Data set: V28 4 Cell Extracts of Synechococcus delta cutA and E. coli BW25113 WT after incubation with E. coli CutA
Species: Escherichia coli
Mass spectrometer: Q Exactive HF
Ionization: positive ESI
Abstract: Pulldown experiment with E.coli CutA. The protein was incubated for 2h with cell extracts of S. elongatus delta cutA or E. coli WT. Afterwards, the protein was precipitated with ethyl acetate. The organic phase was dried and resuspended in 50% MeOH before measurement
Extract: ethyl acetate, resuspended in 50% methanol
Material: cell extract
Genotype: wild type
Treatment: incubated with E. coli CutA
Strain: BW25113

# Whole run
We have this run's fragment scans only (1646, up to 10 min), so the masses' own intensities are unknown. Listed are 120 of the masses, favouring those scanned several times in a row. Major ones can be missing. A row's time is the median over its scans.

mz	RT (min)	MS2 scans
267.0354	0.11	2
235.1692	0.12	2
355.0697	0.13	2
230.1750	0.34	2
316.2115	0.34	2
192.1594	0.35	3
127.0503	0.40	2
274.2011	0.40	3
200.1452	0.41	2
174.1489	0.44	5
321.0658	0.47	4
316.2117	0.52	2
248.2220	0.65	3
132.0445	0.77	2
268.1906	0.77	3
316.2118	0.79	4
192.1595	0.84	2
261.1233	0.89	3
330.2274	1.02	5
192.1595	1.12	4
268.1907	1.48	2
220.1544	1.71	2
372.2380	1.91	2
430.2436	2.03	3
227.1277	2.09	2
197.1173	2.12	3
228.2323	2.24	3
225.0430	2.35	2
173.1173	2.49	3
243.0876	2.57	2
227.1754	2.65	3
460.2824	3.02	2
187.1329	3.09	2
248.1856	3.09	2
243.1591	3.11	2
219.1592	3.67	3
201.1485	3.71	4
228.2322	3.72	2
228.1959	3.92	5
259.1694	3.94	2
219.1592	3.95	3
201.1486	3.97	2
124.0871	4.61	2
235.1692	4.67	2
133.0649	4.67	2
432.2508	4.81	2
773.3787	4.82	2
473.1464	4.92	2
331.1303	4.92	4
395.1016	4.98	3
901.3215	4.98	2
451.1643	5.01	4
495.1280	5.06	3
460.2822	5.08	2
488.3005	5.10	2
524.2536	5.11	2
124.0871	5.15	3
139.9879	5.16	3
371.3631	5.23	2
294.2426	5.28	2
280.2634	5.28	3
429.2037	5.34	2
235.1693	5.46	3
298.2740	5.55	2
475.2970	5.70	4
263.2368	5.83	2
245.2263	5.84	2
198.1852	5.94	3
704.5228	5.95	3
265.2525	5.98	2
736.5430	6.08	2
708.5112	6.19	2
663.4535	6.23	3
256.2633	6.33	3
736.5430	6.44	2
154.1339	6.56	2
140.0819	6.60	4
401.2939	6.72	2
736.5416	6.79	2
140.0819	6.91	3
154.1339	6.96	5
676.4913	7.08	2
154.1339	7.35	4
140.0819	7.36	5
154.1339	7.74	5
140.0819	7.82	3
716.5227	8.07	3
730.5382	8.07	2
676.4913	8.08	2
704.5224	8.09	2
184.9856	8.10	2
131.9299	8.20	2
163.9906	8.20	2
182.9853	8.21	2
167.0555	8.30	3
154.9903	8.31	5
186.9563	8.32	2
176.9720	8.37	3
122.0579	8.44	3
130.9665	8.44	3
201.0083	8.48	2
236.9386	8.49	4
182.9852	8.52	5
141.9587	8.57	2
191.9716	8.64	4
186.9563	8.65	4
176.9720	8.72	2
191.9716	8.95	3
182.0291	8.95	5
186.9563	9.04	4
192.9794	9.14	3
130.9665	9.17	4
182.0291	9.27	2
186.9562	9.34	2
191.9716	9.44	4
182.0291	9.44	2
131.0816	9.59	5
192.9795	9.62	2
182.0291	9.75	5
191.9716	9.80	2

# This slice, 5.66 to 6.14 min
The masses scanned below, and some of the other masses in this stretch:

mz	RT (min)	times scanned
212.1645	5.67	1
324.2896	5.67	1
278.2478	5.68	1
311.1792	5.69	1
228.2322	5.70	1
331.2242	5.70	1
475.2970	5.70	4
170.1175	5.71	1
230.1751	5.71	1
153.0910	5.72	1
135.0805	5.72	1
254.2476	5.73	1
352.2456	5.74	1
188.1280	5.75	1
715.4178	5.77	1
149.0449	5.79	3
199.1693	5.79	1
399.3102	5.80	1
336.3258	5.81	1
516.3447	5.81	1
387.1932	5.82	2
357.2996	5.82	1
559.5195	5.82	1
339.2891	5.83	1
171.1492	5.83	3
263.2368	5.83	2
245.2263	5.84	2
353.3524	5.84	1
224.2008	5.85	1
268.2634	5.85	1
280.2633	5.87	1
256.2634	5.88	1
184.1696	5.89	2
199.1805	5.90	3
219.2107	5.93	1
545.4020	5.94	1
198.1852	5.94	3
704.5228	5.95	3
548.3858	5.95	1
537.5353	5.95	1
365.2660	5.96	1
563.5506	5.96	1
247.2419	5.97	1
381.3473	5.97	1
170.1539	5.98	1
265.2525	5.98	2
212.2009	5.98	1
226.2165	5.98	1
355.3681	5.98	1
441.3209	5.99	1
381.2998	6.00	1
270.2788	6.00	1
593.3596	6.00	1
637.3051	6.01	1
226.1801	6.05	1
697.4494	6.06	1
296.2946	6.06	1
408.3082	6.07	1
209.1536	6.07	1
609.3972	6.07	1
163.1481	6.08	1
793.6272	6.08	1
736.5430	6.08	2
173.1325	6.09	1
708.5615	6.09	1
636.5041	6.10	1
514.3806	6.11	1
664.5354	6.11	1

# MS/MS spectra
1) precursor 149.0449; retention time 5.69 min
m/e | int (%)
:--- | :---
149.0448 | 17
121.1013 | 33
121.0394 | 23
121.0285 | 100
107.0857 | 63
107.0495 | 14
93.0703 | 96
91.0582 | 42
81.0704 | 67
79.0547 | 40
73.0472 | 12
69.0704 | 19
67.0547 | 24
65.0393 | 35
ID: Low-mass fragments fit 79.0547 C6H7+. No confident formula. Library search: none.

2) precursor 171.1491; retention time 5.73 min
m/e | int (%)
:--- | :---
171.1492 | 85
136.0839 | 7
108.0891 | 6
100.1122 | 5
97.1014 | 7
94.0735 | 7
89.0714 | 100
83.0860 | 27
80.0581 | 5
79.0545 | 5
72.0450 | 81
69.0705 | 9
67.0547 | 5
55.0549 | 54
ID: C9H19N2O+; most likely C9H18N2O as [M+H]+. No structure assigned.
Possible structures for C9H18N2O [M+H]+ (probability): 0.24 3-Cyclohexyl-1,1-dimethylurea, CN(C)C(=O)NC1CCCCC1 | 0.76 none of these
Assigned peaks: 171.1492 C9H19N2O+ precursor | 100.1122 C6H14N+ (loss of C3H5NO) | 97.1014 C7H13+ (loss of C2H6N2O) | 89.0714 C3H9N2O+ (loss of C6H10) | 83.0860 C6H11+ (loss of C3H8N2O) | 79.0545 C6H7+ | 72.0450 C3H6NO+ (loss of C6H13N) | 69.0705 C5H9+ (loss of C4H10N2O) | 67.0547 C5H7+ (loss of C4H12N2O) | 55.0549 C4H7+ (loss of C5H12N2O)

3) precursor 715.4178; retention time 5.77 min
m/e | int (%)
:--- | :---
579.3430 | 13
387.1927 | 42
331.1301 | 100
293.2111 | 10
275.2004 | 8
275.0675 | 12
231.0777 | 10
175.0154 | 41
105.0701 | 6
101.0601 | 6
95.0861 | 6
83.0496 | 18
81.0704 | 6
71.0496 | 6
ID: Low-mass fragments fit 105.0701 C8H9+, 101.0601 C5H9O2+, 95.0861 C7H11+, 83.0496 C5H7O+, 81.0704 C6H9+, 71.0496 C4H7O+. No confident formula. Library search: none.

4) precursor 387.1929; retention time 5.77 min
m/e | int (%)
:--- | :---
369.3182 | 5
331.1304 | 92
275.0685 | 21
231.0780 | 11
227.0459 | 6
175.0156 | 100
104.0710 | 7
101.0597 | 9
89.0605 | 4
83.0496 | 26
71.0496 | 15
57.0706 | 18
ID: Tentative composition C21H27N2O5+.
Assigned peaks: 331.1304 C17H19N2O5+ (loss of C4H8) | 231.0780 C12H11N2O3+ (loss of C9H16O2) | 227.0459 C12H7N2O3+ (loss of C9H20O2) | 104.0710 C4H10NO2+ | 101.0597 C5H9O2+ | 83.0496 C5H7O+ | 71.0496 C4H7O+ | 57.0706 C4H9+

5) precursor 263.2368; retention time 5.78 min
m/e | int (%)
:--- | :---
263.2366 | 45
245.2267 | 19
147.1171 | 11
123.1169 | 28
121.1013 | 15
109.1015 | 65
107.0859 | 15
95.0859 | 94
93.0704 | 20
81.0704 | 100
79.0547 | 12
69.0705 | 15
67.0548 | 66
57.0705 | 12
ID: Ion formula C18H31O+; adduct and structure open.
Assigned peaks: 263.2366 C18H31O+ precursor | 245.2267 C18H29+ (loss of H2O) | 147.1171 C11H15+ (loss of C7H16O) | 123.1169 C9H15+ (loss of C9H16O) | 121.1013 C9H13+ (loss of C9H18O) | 109.1015 C8H13+ (loss of C10H18O) | 107.0859 C8H11+ (loss of C10H20O) | 95.0859 C7H11+ (loss of C11H20O) | 93.0704 C7H9+ (loss of C11H22O) | 81.0704 C6H9+ (loss of C12H22O) | 79.0547 C6H7+ (loss of C12H24O) | 69.0705 C5H9+ (loss of C13H22O) | 67.0548 C5H7+ (loss of C13H24O) | 57.0705 C4H9+

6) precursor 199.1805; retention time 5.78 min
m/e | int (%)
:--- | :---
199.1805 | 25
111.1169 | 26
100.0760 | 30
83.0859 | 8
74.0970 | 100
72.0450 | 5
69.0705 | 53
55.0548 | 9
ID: C11H23N2O+; most likely C11H22N2O as [M+H]+. No structure assigned.
Possible structures for C11H22N2O [M+H]+ (probability): 0.32 3-cyclohexyl-1,1-diethylurea, CCN(CC)C(=O)NC1CCCCC1 | 0.68 none of these
Assigned peaks: 199.1805 C11H23N2O+ precursor | 111.1169 C8H15+ (loss of C3H8N2O) | 100.0760 C5H10NO+ (loss of C6H13N) | 83.0859 C6H11+ (loss of C5H12N2O) | 74.0970 C4H12N+ (loss of C7H11NO) | 72.0450 C3H6NO+ (loss of C8H17N) | 69.0705 C5H9+ (loss of C6H14N2O) | 55.0548 C4H7+ (loss of C7H16N2O)

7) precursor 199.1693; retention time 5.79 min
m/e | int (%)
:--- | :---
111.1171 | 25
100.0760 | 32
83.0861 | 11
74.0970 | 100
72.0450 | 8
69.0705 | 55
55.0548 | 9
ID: Ion formula C12H23O2+; adduct and structure open. Some main peaks are unassigned, so the spectrum may be mixed.

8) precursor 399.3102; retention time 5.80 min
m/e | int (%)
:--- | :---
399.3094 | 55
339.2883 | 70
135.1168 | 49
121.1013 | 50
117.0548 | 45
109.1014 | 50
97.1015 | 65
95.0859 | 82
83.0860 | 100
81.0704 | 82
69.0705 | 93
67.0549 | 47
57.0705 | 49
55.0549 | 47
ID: Tentative composition C23H43O5+.
Assigned peaks: 399.3094 C23H43O5+ precursor | 135.1168 C10H15+ | 121.1013 C9H13+ | 117.0548 C5H9O3+ | 109.1014 C8H13+ | 97.1015 C7H13+ | 95.0859 C7H11+ | 83.0860 C6H11+ | 81.0704 C6H9+ | 69.0705 C5H9+ | 67.0549 C5H7+ | 57.0705 C4H9+ | 55.0549 C4H7+

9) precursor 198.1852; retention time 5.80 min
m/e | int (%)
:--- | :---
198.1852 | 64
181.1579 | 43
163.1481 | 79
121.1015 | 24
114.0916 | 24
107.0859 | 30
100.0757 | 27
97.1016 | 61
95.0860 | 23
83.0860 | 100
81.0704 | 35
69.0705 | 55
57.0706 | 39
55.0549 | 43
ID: Ion formula C12H24NO+; adduct and structure open. Class: Fatty Acyls.
Possible structures for C12H25NO2 [M+H-H2O]+ (probability): 0.07 3-hydroxydodecanamide, CCCCCCCCCC(O)CC(N)=O | 0.03 CCCCCCC(O)CCCCC(N)=O (in silico) | 0.90 none of these
Assigned peaks: 198.1852 C12H24NO+ precursor | 163.1481 C12H19+ (loss of H2O + NH3) | 121.1015 C9H13+ | 114.0916 C6H12NO+ (loss of C6H12) | 107.0859 C8H11+ | 100.0757 C5H10NO+ (loss of C7H14) | 97.1016 C7H13+ (loss of C5H11NO) | 95.0860 C7H11+ (loss of C5H13NO) | 83.0860 C6H11+ (loss of C6H13NO) | 81.0704 C6H9+ (loss of C6H15NO) | 69.0705 C5H9+ (loss of C7H15NO) | 57.0706 C4H9+ (loss of C8H15NO) | 55.0549 C4H7+ (loss of C8H17NO)

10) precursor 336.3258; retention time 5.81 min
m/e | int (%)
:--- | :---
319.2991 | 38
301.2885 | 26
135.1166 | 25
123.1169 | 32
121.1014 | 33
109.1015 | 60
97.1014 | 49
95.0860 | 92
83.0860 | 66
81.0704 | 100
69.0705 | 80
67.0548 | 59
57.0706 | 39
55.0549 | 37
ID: Tentatively the lipid FA 22:2 amide (C22H41NO, [M+H]+).
Assigned peaks: 135.1166 C10H15+ | 123.1169 C9H15+ | 121.1014 C9H13+ | 109.1015 C8H13+ | 97.1014 C7H13+ | 95.0860 C7H11+ | 83.0860 C6H11+ | 81.0704 C6H9+ | 69.0705 C5H9+ | 67.0548 C5H7+ | 57.0706 C4H9+ | 55.0549 C4H7+

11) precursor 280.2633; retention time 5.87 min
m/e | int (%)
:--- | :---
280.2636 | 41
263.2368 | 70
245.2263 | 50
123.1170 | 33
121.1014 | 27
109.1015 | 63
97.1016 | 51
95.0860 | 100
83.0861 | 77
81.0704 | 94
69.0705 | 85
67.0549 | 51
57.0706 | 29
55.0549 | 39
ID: Tentatively the lipid FA 18:2 amide (C18H33NO, [M+H]+).
Assigned peaks: 280.2636 C18H34NO+ precursor | 263.2368 C18H31O+ (loss of NH3) | 245.2263 C18H29+ (loss of H2O + NH3) | 123.1170 C9H15+ (loss of C9H19NO) | 121.1014 C9H13+ (loss of C9H21NO) | 109.1015 C8H13+ (loss of C10H21NO) | 97.1016 C7H13+ (loss of C11H21NO) | 95.0860 C7H11+ (loss of C11H23NO) | 83.0861 C6H11+ (loss of C12H23NO) | 81.0704 C6H9+ (loss of C12H25NO) | 69.0705 C5H9+ | 67.0549 C5H7+ | 57.0706 C4H9+ | 55.0549 C4H7+

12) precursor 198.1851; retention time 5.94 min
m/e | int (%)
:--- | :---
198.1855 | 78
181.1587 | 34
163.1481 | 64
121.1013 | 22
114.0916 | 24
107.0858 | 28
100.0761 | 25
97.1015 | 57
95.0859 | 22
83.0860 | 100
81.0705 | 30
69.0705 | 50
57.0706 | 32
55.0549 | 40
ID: Ion formula C12H24NO+; adduct and structure open.
Assigned peaks: 198.1855 C12H24NO+ precursor | 181.1587 C12H21O+ (loss of NH3) | 163.1481 C12H19+ (loss of H2O + NH3) | 121.1013 C9H13+ | 114.0916 C6H12NO+ (loss of C6H12) | 107.0858 C8H11+ | 100.0761 C5H10NO+ (loss of C7H14) | 97.1015 C7H13+ (loss of C5H11NO) | 95.0859 C7H11+ (loss of C5H13NO) | 83.0860 C6H11+ (loss of C6H13NO) | 81.0705 C6H9+ (loss of C6H15NO) | 69.0705 C5H9+ (loss of C7H15NO) | 57.0706 C4H9+ (loss of C8H15NO) | 55.0549 C4H7+ (loss of C8H17NO)

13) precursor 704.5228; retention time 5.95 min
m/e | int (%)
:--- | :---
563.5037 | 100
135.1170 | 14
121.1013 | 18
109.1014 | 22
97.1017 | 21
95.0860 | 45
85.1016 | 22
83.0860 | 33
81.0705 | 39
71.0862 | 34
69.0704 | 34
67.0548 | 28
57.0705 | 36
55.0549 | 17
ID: Level 3: PE 33:1 | C38H74NO8P | [M+H]+.
Assigned peaks: 563.5037 C36H67O4+ (loss of C2H8NO4P) | 135.1170 C10H15+ | 121.1013 C9H13+ | 109.1014 C8H13+ | 97.1017 C7H13+ | 95.0860 C7H11+ | 85.1016 C6H13+ | 83.0860 C6H11+ | 81.0705 C6H9+ | 71.0862 C5H11+ | 69.0704 C5H9+ | 67.0548 C5H7+ | 57.0705 C4H9+ | 55.0549 C4H7+

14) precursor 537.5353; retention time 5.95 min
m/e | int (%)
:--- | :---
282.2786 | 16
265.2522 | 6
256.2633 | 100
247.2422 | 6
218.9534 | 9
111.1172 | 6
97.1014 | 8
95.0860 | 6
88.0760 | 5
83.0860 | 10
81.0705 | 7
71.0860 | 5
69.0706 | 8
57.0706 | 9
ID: Ion formula C34H69N2O2+; adduct and structure open.
Assigned peaks: 256.2633 C16H34NO+ | 247.2422 C18H31+ | 111.1172 C8H15+ | 97.1014 C7H13+ | 95.0860 C7H11+ | 88.0760 C4H10NO+ | 83.0860 C6H11+ | 81.0705 C6H9+ | 71.0860 C5H11+ | 69.0706 C5H9+ | 57.0706 C4H9+

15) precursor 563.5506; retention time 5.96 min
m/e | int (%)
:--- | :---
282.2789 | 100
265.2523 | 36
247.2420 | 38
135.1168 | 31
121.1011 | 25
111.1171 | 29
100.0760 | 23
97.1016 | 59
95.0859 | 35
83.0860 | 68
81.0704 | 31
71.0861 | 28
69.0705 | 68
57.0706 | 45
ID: Ion formula C36H71N2O2+; adduct and structure open. Class: Fatty Acyls.
Assigned peaks: 247.2420 C18H31+ | 135.1168 C10H15+ | 121.1011 C9H13+ | 111.1171 C8H15+ | 100.0760 C5H10NO+ | 97.1016 C7H13+ | 95.0859 C7H11+ | 83.0860 C6H11+ | 81.0704 C6H9+ | 71.0861 C5H11+ | 69.0705 C5H9+ | 57.0706 C4H9+

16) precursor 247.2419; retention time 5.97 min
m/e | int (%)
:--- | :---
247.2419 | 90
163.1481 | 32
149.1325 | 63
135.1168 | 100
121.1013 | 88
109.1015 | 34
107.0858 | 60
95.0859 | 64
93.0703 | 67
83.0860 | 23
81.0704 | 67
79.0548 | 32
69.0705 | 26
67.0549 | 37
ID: Ion formula C18H31+; adduct and structure open.
Assigned peaks: 247.2419 C18H31+ precursor | 163.1481 C12H19+ (loss of C6H12) | 149.1325 C11H17+ (loss of C7H14) | 135.1168 C10H15+ (loss of C8H16) | 121.1013 C9H13+ (loss of C9H18) | 109.1015 C8H13+ (loss of C10H18) | 107.0858 C8H11+ (loss of C10H20) | 95.0859 C7H11+ (loss of C11H20) | 93.0703 C7H9+ (loss of C11H22) | 83.0860 C6H11+ (loss of C12H20) | 81.0704 C6H9+ (loss of C12H22) | 79.0548 C6H7+ (loss of C12H24) | 69.0705 C5H9+ (loss of C13H22) | 67.0549 C5H7+ (loss of C13H24)

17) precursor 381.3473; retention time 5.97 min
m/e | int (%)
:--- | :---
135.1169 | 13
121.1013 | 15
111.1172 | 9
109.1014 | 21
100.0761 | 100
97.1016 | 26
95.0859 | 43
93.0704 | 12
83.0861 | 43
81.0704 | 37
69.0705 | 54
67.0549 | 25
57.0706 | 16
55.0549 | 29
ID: Ion formula C23H45N2O2+; adduct and structure open.
Assigned peaks: 135.1169 C10H15+ | 121.1013 C9H13+ | 111.1172 C8H15+ | 109.1014 C8H13+ | 100.0761 C5H10NO+ | 97.1016 C7H13+ | 95.0859 C7H11+ | 93.0704 C7H9+ | 83.0861 C6H11+ | 81.0704 C6H9+ | 69.0705 C5H9+ | 67.0549 C5H7+ | 57.0706 C4H9+ | 55.0549 C4H7+

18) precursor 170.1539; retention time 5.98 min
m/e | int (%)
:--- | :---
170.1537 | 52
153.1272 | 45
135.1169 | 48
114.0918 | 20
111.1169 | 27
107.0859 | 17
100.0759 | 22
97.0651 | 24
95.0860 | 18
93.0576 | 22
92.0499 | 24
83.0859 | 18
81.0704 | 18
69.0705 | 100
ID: Ion formula C10H20NO+; adduct and structure open.
Assigned peaks: 170.1537 C10H20NO+ precursor | 153.1272 C10H17O+ (loss of NH3) | 135.1169 C10H15+ (loss of H2O + NH3) | 114.0918 C6H12NO+ (loss of C4H8) | 111.1169 C8H15+ (loss of C2H5NO) | 107.0859 C8H11+ | 100.0759 C5H10NO+ (loss of C5H10) | 97.0651 C6H9O+ (loss of C4H11N) | 95.0860 C7H11+ (loss of C3H9NO) | 83.0859 C6H11+ (loss of C4H9NO) | 81.0704 C6H9+ (loss of C4H11NO) | 69.0705 C5H9+ (loss of C5H11NO)

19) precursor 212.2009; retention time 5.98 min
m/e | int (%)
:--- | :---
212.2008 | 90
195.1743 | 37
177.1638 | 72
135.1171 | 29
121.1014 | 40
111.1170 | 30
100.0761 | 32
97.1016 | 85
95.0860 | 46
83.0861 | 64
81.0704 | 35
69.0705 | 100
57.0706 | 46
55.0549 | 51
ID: Ion formula C13H26NO+; adduct and structure open.
Assigned peaks: 212.2008 C13H26NO+ precursor | 195.1743 C13H23O+ (loss of NH3) | 177.1638 C13H21+ (loss of H2O + NH3) | 135.1171 C10H15+ | 111.1170 C8H15+ (loss of C5H11NO) | 100.0761 C5H10NO+ (loss of C8H16) | 97.1016 C7H13+ (loss of C6H13NO) | 95.0860 C7H11+ (loss of C6H15NO) | 83.0861 C6H11+ (loss of C7H15NO) | 81.0704 C6H9+ (loss of C7H17NO) | 69.0705 C5H9+ (loss of C8H17NO) | 57.0706 C4H9+ (loss of C9H17NO) | 55.0549 C4H7+ (loss of C9H19NO)

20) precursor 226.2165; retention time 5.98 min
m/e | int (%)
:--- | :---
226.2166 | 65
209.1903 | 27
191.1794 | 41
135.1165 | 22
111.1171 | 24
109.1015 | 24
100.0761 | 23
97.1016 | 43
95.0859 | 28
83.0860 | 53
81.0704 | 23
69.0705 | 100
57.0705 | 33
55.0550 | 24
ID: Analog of FA 18:1 amide; mass difference -56.0626, -C4H8. Ion C14H28NO+, neutral C14H27NO. Reads as C4H8 fewer (shorter chain).
Assigned peaks: 226.2166 C14H28NO+ precursor | 209.1903 C14H25O+ (loss of NH3) | 191.1794 C14H23+ (loss of H2O + NH3) | 111.1171 C8H15+ (loss of C6H13NO) | 109.1015 C8H13+ (loss of C6H15NO) | 100.0761 C5H10NO+ (loss of C9H18) | 97.1016 C7H13+ (loss of C7H15NO) | 95.0859 C7H11+ (loss of C7H17NO) | 83.0860 C6H11+ (loss of C8H17NO) | 81.0704 C6H9+ (loss of C8H19NO) | 69.0705 C5H9+ (loss of C9H19NO) | 57.0705 C4H9+ (loss of C10H19NO) | 55.0550 C4H7+ (loss of C10H21NO)

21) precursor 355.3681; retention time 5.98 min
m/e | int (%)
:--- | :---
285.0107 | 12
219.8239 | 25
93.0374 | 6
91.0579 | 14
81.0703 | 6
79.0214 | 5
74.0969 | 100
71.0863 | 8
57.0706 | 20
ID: Low-mass fragments fit 81.0703 C6H9+, 74.0969 C4H12N+. Tentative formulas, best first: C22H47N2O+, score 0.39. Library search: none.

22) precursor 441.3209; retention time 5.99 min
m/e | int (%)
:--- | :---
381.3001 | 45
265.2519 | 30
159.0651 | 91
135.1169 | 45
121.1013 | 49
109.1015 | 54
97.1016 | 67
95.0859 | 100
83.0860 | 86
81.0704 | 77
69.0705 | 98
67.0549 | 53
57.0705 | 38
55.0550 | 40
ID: C25H45O6+; most likely C25H44O6 as [M+H]+. No structure assigned.
Assigned peaks: 381.3001 C23H41O4+ (loss of C2H4O2) | 159.0651 C7H11O4+ | 135.1169 C10H15+ | 121.1013 C9H13+ | 109.1015 C8H13+ | 97.1016 C7H13+ | 95.0859 C7H11+ | 83.0860 C6H11+ | 81.0704 C6H9+ | 69.0705 C5H9+ | 67.0549 C5H7+ | 57.0705 C4H9+ | 55.0550 C4H7+

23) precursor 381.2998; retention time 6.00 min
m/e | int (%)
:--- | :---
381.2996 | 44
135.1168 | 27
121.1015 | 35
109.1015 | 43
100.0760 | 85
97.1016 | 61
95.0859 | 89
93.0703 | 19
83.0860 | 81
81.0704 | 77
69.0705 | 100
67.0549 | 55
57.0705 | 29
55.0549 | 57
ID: Tentative composition C23H41O4+.
Assigned peaks: 381.2996 C23H41O4+ precursor | 135.1168 C10H15+ | 121.1015 C9H13+ | 109.1015 C8H13+ | 97.1016 C7H13+ | 95.0859 C7H11+ | 93.0703 C7H9+ | 83.0860 C6H11+ | 81.0704 C6H9+ | 69.0705 C5H9+ | 67.0549 C5H7+ | 57.0705 C4H9+ | 55.0549 C4H7+

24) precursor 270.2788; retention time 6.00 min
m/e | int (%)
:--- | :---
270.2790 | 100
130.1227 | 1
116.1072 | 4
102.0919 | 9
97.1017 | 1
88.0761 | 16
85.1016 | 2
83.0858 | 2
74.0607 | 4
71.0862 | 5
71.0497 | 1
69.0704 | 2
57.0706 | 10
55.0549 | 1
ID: [M+H]+ of C17H35NO; a weak lead is Heptadecanamide, CCCCCCCCCCCCCCCCC(N)=O or something close to it. Class: Fatty Acyls.
Assigned peaks: 270.2790 C17H36NO+ precursor | 130.1227 C7H16NO+ (loss of C10H20) | 116.1072 C6H14NO+ (loss of C11H22) | 102.0919 C5H12NO+ (loss of C12H24) | 97.1017 C7H13+ (loss of C10H23NO) | 88.0761 C4H10NO+ (loss of C13H26) | 85.1016 C6H13+ (loss of C11H23NO) | 83.0858 C6H11+ (loss of C11H25NO) | 74.0607 C3H8NO+ (loss of C14H28) | 71.0862 C5H11+ (loss of C12H25NO) | 71.0497 C4H7O+ (loss of C13H29N) | 69.0704 C5H9+ | 57.0706 C4H9+ | 55.0549 C4H7+

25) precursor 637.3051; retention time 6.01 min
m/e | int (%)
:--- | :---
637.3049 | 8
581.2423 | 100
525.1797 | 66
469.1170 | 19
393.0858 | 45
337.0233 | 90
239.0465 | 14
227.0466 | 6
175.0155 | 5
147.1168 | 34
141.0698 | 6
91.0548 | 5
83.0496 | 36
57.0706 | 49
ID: Tentative composition C33H51O8P2+.

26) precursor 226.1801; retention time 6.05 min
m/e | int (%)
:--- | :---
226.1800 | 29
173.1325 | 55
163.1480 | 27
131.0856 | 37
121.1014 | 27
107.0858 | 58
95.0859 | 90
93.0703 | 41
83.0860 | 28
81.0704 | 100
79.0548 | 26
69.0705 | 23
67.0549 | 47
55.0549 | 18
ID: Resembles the [M+H-H2O]+ spectrum of Brassylic acid (O=C(O)CCCCCCCCCCCC(=O)O, m/z 227.1642); the precursor differs by +HN -O. That gives C13H24NO2+. Suggests O replaced by NH (such as acid to amide). The scaffold is a hypothesis.
Assigned peaks: 226.1800 C13H24NO2+ precursor | 173.1325 C13H17+ (loss of 2 H2O + NH3) | 163.1480 C12H19+ (loss of CH5NO2) | 131.0856 C10H11+ | 121.1014 C9H13+ (loss of C4H11NO2) | 107.0858 C8H11+ (loss of C5H13NO2) | 95.0859 C7H11+ (loss of C6H13NO2) | 93.0703 C7H9+ (loss of C6H15NO2) | 83.0860 C6H11+ (loss of C7H13NO2) | 81.0704 C6H9+ (loss of C7H15NO2) | 79.0548 C6H7+ (loss of C7H17NO2)

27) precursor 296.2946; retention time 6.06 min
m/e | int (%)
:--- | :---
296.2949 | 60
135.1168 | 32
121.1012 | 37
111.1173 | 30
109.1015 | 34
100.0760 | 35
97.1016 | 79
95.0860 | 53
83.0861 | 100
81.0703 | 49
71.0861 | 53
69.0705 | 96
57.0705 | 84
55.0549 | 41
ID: Ion formula C19H38NO+; adduct and structure open.
Assigned peaks: 296.2949 C19H38NO+ precursor | 135.1168 C10H15+ | 121.1012 C9H13+ | 111.1173 C8H15+ (loss of C11H23NO) | 109.1015 C8H13+ (loss of C11H25NO) | 100.0760 C5H10NO+ (loss of C14H28) | 97.1016 C7H13+ (loss of C12H25NO) | 95.0860 C7H11+ | 83.0861 C6H11+ | 81.0703 C6H9+ | 71.0861 C5H11+ | 69.0705 C5H9+ | 57.0705 C4H9+ | 55.0549 C4H7+

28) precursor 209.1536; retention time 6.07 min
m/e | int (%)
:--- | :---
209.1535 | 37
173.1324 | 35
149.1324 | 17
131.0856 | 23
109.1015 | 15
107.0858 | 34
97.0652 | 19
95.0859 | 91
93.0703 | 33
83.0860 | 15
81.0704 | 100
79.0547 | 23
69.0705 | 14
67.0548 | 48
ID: Ion formula C13H21O2+; adduct and structure open.
Assigned peaks: 209.1535 C13H21O2+ precursor | 173.1324 C13H17+ (loss of 2 H2O) | 149.1324 C11H17+ (loss of C2H4O2) | 131.0856 C10H11+ | 109.1015 C8H13+ (loss of C5H8O2) | 107.0858 C8H11+ (loss of C5H10O2) | 97.0652 C6H9O+ (loss of C7H12O) | 95.0859 C7H11+ (loss of C6H10O2) | 93.0703 C7H9+ (loss of C6H12O2) | 83.0860 C6H11+ (loss of C7H10O2) | 81.0704 C6H9+ (loss of C7H12O2) | 79.0547 C6H7+ (loss of C7H14O2) | 69.0705 C5H9+ (loss of C8H12O2) | 67.0548 C5H7+ (loss of C8H14O2)

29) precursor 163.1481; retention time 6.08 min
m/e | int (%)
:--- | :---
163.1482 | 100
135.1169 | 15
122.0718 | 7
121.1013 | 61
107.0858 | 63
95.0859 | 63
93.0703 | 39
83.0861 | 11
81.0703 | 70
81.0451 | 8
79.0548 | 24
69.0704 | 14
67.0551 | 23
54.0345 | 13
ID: Ion formula C12H19+; adduct and structure open.
Assigned peaks: 163.1482 C12H19+ precursor | 135.1169 C10H15+ (loss of C2H4) | 121.1013 C9H13+ (loss of C3H6) | 107.0858 C8H11+ (loss of C4H8) | 95.0859 C7H11+ (loss of C5H8) | 93.0703 C7H9+ (loss of C5H10) | 83.0861 C6H11+ (loss of C6H8) | 81.0703 C6H9+ (loss of C6H10) | 79.0548 C6H7+ (loss of C6H12) | 69.0704 C5H9+ (loss of C7H10) | 67.0551 C5H7+ (loss of C7H12)

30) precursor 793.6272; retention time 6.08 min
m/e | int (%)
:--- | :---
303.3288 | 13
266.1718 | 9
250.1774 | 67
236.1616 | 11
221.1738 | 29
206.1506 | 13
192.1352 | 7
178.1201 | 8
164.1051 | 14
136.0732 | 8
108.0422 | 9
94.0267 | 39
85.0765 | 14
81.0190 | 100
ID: Low-mass fragments fit 85.0765 C4H9N2+. No confident formula. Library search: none.

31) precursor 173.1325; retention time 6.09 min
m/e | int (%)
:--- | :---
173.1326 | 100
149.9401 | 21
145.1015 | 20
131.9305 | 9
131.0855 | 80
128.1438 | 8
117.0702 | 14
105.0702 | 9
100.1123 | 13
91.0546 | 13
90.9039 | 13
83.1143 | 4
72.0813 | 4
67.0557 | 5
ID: Ion formula C13H17+; adduct and structure open.
Possible structures for C13H18O [M+H-H2O]+ (probability): 0.17 2-(5,6,7,8-tetrahydronaphthalen-2-yl)propan-2-ol, CC(C)(O)c1ccc2c(c1)CCCC2 | 0.09 4-(4-propan-2-ylphenyl)but-3-en-2-ol, CC(O)C=Cc1ccc(C(C)C)cc1 | 0.05 2-methyl-6-propan-2-yl-2,3-dihydro-1H-inden-1-ol, CC(C)c1ccc2c(c1)C(O)C(C)C2 | 0.04 2-(5,6,7,8-tetrahydronaphthalen-1-yl)propan-2-ol, CC(C)(O)c1cccc2c1CCCC2 | 0.65 none of these
Assigned peaks: 173.1326 C13H17+ precursor | 145.1015 C11H13+ (loss of C2H4) | 131.0855 C10H11+ (loss of C3H6) | 117.0702 C9H9+ (loss of C4H8) | 105.0702 C8H9+ (loss of C5H8) | 91.0546 C7H7+ (loss of C6H10)

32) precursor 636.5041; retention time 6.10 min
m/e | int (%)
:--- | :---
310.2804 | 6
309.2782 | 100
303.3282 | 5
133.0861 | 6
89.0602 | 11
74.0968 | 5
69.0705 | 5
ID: C34H70NO9+; most likely C34H66O9 as [M+NH4]+. No structure assigned.

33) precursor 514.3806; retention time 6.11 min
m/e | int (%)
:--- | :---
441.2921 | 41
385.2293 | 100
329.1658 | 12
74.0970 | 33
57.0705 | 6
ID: Low-mass fragments fit 74.0970 C4H12N+, 57.0705 C4H9+. No confident formula. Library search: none.

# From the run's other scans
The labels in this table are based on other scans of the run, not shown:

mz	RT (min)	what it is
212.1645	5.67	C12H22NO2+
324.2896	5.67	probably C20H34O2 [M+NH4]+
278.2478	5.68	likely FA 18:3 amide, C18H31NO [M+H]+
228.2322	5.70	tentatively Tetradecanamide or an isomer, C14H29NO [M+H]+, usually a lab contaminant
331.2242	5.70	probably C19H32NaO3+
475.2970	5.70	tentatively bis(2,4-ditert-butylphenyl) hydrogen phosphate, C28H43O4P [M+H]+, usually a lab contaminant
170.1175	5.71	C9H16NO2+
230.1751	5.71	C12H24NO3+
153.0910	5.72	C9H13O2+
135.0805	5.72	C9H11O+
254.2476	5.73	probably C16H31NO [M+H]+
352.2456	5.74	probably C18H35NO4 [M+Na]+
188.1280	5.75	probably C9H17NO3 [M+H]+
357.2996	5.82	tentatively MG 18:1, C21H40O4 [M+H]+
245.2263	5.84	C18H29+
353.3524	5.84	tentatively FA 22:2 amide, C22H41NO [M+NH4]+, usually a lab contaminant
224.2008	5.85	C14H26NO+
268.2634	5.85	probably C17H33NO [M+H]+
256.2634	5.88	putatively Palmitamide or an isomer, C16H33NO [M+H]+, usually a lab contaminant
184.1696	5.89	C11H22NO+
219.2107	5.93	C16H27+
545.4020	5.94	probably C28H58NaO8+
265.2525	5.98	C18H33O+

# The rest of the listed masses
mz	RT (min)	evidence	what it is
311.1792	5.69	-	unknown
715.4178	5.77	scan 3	unknown
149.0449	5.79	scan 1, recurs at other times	unknown (perhaps background, or a peak's tail)
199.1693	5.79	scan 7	probably C12H23O2+ (the spectrum may be mixed)
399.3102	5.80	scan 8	tentatively C23H43O5+
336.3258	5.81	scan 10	tentatively FA 22:2 amide, C22H41NO [M+H]+, usually a lab contaminant
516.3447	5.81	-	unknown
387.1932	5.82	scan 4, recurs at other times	tentatively C21H27N2O5+ (perhaps background, or a peak's tail)
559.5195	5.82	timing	probably [2M+H]+ of the molecule that gives 280.2633 (tentatively FA 18:2 amide)
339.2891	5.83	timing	probably [M+H-H2O]+ of the molecule that gives 357.2996 (tentatively MG 18:1)
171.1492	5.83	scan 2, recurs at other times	probably C9H18N2O [M+H]+ (perhaps background, or a peak's tail)
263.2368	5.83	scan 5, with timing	probably [M+H-NH3]+ of the molecule that gives 280.2633 (tentatively FA 18:2 amide)
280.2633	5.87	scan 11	tentatively FA 18:2 amide, C18H33NO [M+H]+
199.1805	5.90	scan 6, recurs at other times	probably C11H22N2O [M+H]+ (perhaps background, or a peak's tail)
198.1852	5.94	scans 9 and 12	C12H24NO+
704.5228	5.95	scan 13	PE 33:1, C38H74NO8P [M+H]+
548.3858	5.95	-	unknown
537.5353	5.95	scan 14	C34H69N2O2+
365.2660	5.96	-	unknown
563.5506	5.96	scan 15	C36H71N2O2+
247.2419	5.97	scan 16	C18H31+
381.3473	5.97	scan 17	C23H45N2O2+
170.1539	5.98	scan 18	C10H20NO+
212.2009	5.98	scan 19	C13H26NO+
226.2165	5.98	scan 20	C14H28NO+
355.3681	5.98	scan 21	unknown
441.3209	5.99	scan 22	probably C25H44O6 [M+H]+
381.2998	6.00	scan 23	tentatively C23H41O4+
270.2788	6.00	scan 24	tentatively Heptadecanamide or an isomer, C17H35NO [M+H]+, usually a lab contaminant
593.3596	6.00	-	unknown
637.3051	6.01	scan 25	tentatively C33H51O8P2+
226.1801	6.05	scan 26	C13H24NO2+
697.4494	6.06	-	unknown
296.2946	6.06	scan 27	C19H38NO+
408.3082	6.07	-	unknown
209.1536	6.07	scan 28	C13H21O2+
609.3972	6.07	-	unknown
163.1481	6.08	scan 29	C12H19+
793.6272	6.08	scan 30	unknown
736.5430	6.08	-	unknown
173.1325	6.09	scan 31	C13H17+
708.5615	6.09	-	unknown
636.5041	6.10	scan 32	probably C34H66O9 [M+NH4]+
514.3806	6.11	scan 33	unknown
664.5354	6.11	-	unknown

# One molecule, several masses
- At 5.82 min, 2 masses probably come from one molecule, tentatively MG 18:1 (C21H40O4): 357.2996 [M+H]+ and 339.2891 [M+H-H2O]+.
- At 5.87 min, 3 masses probably come from one molecule, tentatively FA 18:2 amide (C18H33NO): 280.2633 [M+H]+, 559.5195 [2M+H]+ and 263.2368 [M+H-NH3]+.